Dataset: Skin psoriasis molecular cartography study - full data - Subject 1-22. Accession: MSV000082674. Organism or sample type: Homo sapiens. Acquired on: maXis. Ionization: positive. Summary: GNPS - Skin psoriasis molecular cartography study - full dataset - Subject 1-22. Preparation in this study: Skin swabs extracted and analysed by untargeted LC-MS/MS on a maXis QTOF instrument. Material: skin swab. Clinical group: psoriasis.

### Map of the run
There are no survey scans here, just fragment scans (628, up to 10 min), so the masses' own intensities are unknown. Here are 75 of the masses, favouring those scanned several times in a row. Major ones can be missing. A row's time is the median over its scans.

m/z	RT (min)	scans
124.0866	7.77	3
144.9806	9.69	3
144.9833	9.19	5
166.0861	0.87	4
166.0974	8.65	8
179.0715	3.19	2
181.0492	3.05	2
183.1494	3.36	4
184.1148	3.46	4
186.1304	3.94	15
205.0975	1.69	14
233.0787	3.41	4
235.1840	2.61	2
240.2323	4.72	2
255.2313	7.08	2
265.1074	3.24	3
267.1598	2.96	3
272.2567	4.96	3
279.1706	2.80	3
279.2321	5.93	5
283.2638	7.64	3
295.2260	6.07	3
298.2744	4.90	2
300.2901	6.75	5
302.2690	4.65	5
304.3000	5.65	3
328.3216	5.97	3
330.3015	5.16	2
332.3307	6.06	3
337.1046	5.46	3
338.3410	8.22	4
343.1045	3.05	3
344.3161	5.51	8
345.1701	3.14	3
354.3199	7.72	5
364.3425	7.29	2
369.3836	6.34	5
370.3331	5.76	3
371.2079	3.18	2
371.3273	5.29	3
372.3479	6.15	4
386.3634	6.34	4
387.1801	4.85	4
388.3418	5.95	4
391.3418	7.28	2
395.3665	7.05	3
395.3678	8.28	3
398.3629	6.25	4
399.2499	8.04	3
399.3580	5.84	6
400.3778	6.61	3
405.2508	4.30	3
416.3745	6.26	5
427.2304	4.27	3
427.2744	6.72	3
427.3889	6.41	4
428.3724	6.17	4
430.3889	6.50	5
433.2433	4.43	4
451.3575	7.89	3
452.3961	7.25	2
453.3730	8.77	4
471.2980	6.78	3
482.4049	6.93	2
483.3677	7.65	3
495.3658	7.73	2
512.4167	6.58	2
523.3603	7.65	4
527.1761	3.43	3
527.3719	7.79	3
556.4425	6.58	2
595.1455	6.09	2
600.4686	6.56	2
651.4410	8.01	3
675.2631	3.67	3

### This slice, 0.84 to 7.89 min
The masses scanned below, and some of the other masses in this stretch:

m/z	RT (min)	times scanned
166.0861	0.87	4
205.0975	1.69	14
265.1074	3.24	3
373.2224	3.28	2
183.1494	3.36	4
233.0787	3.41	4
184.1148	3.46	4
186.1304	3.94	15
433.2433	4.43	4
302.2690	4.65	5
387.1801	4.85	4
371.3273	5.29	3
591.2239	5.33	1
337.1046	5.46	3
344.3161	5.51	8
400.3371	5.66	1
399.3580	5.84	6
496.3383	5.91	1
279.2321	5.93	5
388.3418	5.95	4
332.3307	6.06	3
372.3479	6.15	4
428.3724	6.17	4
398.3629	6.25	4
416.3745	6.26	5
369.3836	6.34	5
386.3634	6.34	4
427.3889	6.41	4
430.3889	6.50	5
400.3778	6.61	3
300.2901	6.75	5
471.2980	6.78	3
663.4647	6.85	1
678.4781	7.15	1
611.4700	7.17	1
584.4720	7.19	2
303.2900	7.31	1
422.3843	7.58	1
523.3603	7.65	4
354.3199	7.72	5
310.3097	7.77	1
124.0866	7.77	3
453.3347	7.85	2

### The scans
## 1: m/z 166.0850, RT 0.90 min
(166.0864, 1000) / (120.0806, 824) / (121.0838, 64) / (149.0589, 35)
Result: Composition C9H12NO2+; not identified further.
Peak assignments:
- 120.0806 C8H10N+ (CH2O2 lost)
- 149.0589 C9H9O2+ (NH3 lost)
- 166.0864 precursor

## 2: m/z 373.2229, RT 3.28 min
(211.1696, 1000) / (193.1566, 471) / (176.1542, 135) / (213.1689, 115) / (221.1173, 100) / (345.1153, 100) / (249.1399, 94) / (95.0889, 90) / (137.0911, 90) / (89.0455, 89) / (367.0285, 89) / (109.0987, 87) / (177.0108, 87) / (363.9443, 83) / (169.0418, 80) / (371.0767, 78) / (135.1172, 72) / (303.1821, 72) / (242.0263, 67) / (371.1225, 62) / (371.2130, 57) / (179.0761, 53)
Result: Likely formula C19H32O7 ([M+H]+, ion C19H33O7+).
Peak assignments:
- 135.1172 C10H15+
- 211.1696 C13H23O2+
- 303.1821 C15H27O6+ (C4H6O lost)
Structure candidates for C19H32O7 [M+H]+, most likely first:
- 0.05 Megastigm-5-en-4-one 9-glucoside, CC1=C(CCC(C)OC2OC(CO)C(O)C(O)C2O)C(C)(C)CCC1=O
- 0.05 CC1=CC(=O)CC(C)(C)C1CCC(C)OC1OC(CO)C(O)C(O)C1O
- 0.90 not listed

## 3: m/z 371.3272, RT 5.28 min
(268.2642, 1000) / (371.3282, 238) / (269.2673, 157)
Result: Composition C21H43N2O3+; not identified further.
Peak assignments:
- 268.2642 C17H34NO+
- 371.3282 precursor

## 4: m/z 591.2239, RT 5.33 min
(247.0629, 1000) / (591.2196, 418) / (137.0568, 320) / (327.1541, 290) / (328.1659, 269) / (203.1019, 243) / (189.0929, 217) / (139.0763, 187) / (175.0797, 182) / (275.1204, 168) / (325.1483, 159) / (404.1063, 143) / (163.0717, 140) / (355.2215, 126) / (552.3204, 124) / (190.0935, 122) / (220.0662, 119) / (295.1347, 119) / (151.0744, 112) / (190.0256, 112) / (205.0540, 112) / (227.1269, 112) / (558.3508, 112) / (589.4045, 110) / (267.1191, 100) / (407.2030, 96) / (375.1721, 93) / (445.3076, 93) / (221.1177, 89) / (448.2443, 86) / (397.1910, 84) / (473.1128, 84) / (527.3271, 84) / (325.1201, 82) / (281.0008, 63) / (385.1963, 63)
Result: Mass differences fit C12H20O10 to 267.1191. Low-mass fragments fit 139.0763 C8H11O2+.

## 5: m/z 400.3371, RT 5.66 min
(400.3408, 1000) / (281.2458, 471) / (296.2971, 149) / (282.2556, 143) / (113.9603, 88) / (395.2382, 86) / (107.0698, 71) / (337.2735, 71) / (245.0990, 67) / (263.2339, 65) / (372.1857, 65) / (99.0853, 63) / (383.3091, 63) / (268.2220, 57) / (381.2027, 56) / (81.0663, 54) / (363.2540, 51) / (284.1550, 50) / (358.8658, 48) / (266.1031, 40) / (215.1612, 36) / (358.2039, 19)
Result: Mass differences fit NH3 to 383.3091. Low-mass fragments fit 107.0698 C4H11O3+.

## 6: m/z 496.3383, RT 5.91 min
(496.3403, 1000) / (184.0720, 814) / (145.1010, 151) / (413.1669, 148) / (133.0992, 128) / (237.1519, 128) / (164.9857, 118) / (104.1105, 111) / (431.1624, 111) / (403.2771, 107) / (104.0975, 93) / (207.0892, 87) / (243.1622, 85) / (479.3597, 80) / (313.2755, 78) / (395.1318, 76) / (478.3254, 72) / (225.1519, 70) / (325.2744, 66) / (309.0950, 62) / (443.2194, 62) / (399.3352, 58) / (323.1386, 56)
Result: Composition C24H51NO7P+; not identified further.
Peak assignments:
- 145.1010 C11H13+
- 184.0720 C5H15NO4P+
- 207.0892 C11H13NO3+•
- 237.1519 C17H19N+•
- 243.1622 C16H21NO+•
- 325.2744 C20H37O3+
- 478.3254 C24H49NO6P+ (H2O lost)
- 496.3403 precursor

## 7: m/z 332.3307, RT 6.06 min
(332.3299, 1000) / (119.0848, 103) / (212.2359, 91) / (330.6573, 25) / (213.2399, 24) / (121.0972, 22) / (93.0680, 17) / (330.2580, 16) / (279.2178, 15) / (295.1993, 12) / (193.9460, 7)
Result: Composition C23H42N+; not identified further. Class: Benzene and substituted derivatives.
Peak assignments:
- 119.0848 C9H11+
- 212.2359 C14H30N+
- 332.3299 precursor
Structure candidates, most likely first:
- 0.26 dodecyl-[(3-ethylphenyl)methyl]-dimethylazanium, CCCCCCCCCCCC[N+](C)(C)Cc1cccc(CC)c1 as [M]+
- 0.22 dodecyl-[(4-ethylphenyl)methyl]-dimethylazanium, CCCCCCCCCCCC[N+](C)(C)Cc1ccc(CC)cc1 as [M]+
- 0.04 N-[(4-ethylphenyl)methyl]-N-heptylheptan-1-amine, CCCCCCCN(CCCCCCC)Cc1ccc(CC)cc1 as [M+H]+
- 0.04 dodecyl-[(2-ethylphenyl)methyl]-dimethylazanium, CCCCCCCCCCCC[N+](C)(C)Cc1ccccc1CC as [M]+
- 0.44 not listed

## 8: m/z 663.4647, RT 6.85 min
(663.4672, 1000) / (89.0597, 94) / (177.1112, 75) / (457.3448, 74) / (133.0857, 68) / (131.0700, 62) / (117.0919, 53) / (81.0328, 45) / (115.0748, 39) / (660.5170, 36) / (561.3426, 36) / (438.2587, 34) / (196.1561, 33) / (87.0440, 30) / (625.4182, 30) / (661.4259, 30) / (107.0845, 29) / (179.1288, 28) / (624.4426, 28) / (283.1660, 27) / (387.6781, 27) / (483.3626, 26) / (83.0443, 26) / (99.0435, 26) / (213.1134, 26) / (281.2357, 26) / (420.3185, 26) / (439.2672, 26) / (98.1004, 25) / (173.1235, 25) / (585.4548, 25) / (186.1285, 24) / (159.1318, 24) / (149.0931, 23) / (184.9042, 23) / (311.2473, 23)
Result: Ion formula probably C33H68NaO11+. Another ion of the same compound would help confirm this.

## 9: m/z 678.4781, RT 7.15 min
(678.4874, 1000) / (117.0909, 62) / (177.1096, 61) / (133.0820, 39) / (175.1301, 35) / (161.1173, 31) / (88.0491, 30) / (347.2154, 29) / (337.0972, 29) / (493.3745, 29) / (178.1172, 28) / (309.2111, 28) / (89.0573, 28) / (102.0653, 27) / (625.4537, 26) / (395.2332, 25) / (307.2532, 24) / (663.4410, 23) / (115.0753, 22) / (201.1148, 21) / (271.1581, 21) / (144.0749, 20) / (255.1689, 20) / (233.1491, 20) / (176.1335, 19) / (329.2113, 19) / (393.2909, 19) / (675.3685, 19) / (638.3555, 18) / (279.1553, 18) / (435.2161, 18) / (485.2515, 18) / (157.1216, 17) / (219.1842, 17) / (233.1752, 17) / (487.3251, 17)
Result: Ion formula probably C35H68NO11+. This spectrum alone may not be enough to confirm it.

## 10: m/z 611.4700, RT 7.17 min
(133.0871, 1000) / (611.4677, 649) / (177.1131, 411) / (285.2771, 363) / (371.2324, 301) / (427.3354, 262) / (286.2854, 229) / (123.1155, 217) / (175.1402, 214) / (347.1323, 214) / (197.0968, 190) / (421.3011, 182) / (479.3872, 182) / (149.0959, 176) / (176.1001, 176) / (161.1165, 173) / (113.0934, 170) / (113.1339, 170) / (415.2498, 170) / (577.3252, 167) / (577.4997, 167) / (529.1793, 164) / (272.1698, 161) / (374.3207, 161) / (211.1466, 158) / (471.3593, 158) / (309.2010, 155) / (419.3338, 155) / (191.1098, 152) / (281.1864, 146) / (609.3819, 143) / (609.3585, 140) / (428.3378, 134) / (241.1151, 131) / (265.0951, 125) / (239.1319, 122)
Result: Ion formula probably C32H67O10+.

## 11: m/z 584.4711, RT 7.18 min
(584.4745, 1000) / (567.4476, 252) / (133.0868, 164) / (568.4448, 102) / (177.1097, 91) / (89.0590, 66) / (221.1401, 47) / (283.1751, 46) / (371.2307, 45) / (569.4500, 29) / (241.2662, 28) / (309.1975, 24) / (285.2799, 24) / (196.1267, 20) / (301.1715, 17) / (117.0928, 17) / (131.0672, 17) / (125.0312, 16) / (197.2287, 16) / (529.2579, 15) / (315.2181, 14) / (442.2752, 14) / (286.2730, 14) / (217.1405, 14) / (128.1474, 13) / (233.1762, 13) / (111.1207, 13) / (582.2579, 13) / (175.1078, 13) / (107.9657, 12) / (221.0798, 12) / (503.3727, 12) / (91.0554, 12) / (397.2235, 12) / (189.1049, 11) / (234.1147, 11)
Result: Composition C30H66NO9+; not identified further.
Peak assignments:
- 89.0590 C4H9O2+
- 91.0554 C7H7+
- 133.0868 C6H13O3+
- 221.1401 C13H19NO2+•
- 233.1762 C12H25O4+
- 283.1751 C12H27O7+
- 285.2799 C18H37O2+
- 286.2730 C17H36NO2+
- 315.2181 C17H31O5+
- 567.4476 C30H63O9+ (NH3 lost)
- 568.4448 C29H62NO9+ (CH4 lost)
- 584.4745 precursor

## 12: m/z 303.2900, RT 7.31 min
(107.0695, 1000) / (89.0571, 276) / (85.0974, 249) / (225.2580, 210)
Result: Likely formula C18H38O3 ([M+H]+, ion C18H39O3+). A better scan would help confirm this.
Peak assignments:
- 107.0695 C4H11O3+
- 225.2580 C16H33+ (C2H6O3 lost)
Structure candidates for C18H38O3 [M+H]+, most likely first:
- 0.36 2-(2-tetradecoxyethoxy)ethanol, CCCCCCCCCCCCCCOCCOCCO
- 0.64 not listed

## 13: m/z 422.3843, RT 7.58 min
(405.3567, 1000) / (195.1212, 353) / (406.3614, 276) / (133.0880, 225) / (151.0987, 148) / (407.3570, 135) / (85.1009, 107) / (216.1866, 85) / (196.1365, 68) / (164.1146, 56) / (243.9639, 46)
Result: Likely formula C23H48O5 ([M+NH4]+, ion C23H52NO5+).
Peak assignments:
- 85.1009 C6H13+
- 195.1212 C8H19O5+
- 405.3567 C23H49O5+ (NH3 lost)
Structure candidates for C23H48O5 [M+NH4]+, most likely first:
- 0.46 2-[2-[2-(2-pentadecoxyethoxy)ethoxy]ethoxy]ethanol, CCCCCCCCCCCCCCCOCCOCCOCCOCCO
- 0.03 CC(C)CCCC(C)CCCC(C)CCOCCOCCOCCOCCO
- 0.51 not listed

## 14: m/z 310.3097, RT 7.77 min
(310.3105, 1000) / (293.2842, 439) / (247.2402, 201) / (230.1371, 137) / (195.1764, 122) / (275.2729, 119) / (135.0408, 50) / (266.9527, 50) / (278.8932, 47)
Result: Composition C20H40NO+; not identified further.
Peak assignments:
- 247.2402 C18H31+
- 275.2729 C20H35+ (H2O + NH3 lost)
- 293.2842 C20H37O+ (NH3 lost)
- 310.3105 precursor

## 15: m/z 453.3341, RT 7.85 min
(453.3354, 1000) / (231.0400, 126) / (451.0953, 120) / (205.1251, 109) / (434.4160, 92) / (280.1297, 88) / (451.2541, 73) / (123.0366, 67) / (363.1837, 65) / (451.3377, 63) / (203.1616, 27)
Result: Ion formula probably C30H45O3+. A better scan would help confirm this.

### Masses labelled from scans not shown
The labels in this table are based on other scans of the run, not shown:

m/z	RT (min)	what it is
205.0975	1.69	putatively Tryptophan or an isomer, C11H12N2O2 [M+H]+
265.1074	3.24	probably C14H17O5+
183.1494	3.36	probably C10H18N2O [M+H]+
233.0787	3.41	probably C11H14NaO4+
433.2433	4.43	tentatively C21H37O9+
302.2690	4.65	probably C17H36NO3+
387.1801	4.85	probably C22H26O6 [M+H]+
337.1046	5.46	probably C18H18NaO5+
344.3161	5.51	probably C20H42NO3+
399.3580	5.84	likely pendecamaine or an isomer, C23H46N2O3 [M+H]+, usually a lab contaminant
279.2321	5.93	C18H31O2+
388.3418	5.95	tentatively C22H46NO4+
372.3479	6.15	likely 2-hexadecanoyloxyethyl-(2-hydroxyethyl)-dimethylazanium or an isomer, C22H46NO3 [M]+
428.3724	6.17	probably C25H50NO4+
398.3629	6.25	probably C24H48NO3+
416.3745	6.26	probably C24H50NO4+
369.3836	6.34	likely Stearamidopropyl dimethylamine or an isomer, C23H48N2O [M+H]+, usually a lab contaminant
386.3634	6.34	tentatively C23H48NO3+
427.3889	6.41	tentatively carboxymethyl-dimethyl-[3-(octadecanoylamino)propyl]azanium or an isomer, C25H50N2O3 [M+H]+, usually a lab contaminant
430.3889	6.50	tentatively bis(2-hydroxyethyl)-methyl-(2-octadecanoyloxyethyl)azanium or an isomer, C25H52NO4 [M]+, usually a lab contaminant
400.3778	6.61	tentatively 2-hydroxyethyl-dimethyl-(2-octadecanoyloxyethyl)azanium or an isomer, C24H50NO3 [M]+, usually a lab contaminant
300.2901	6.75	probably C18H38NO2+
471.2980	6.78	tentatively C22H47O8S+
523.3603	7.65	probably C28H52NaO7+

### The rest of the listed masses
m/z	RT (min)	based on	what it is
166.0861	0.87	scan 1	C9H12NO2+
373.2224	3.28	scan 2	probably C19H32O7 [M+H]+
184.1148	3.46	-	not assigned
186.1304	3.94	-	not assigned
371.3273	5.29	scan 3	C21H43N2O3+
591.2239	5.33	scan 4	not assigned
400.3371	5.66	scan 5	not assigned
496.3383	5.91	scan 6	C24H51NO7P+
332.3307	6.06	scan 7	C23H42N+
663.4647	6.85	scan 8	tentatively C33H68NaO11+
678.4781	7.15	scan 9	tentatively C35H68NO11+
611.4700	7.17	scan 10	tentatively C32H67O10+
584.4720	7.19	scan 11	C30H66NO9+
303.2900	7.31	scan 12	probably C18H38O3 [M+H]+
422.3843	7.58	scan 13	probably C23H48O5 [M+NH4]+, in a PEG-type series, so probably a contaminant
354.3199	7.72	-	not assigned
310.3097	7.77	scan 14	C20H40NO+
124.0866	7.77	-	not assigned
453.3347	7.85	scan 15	tentatively C30H45O3+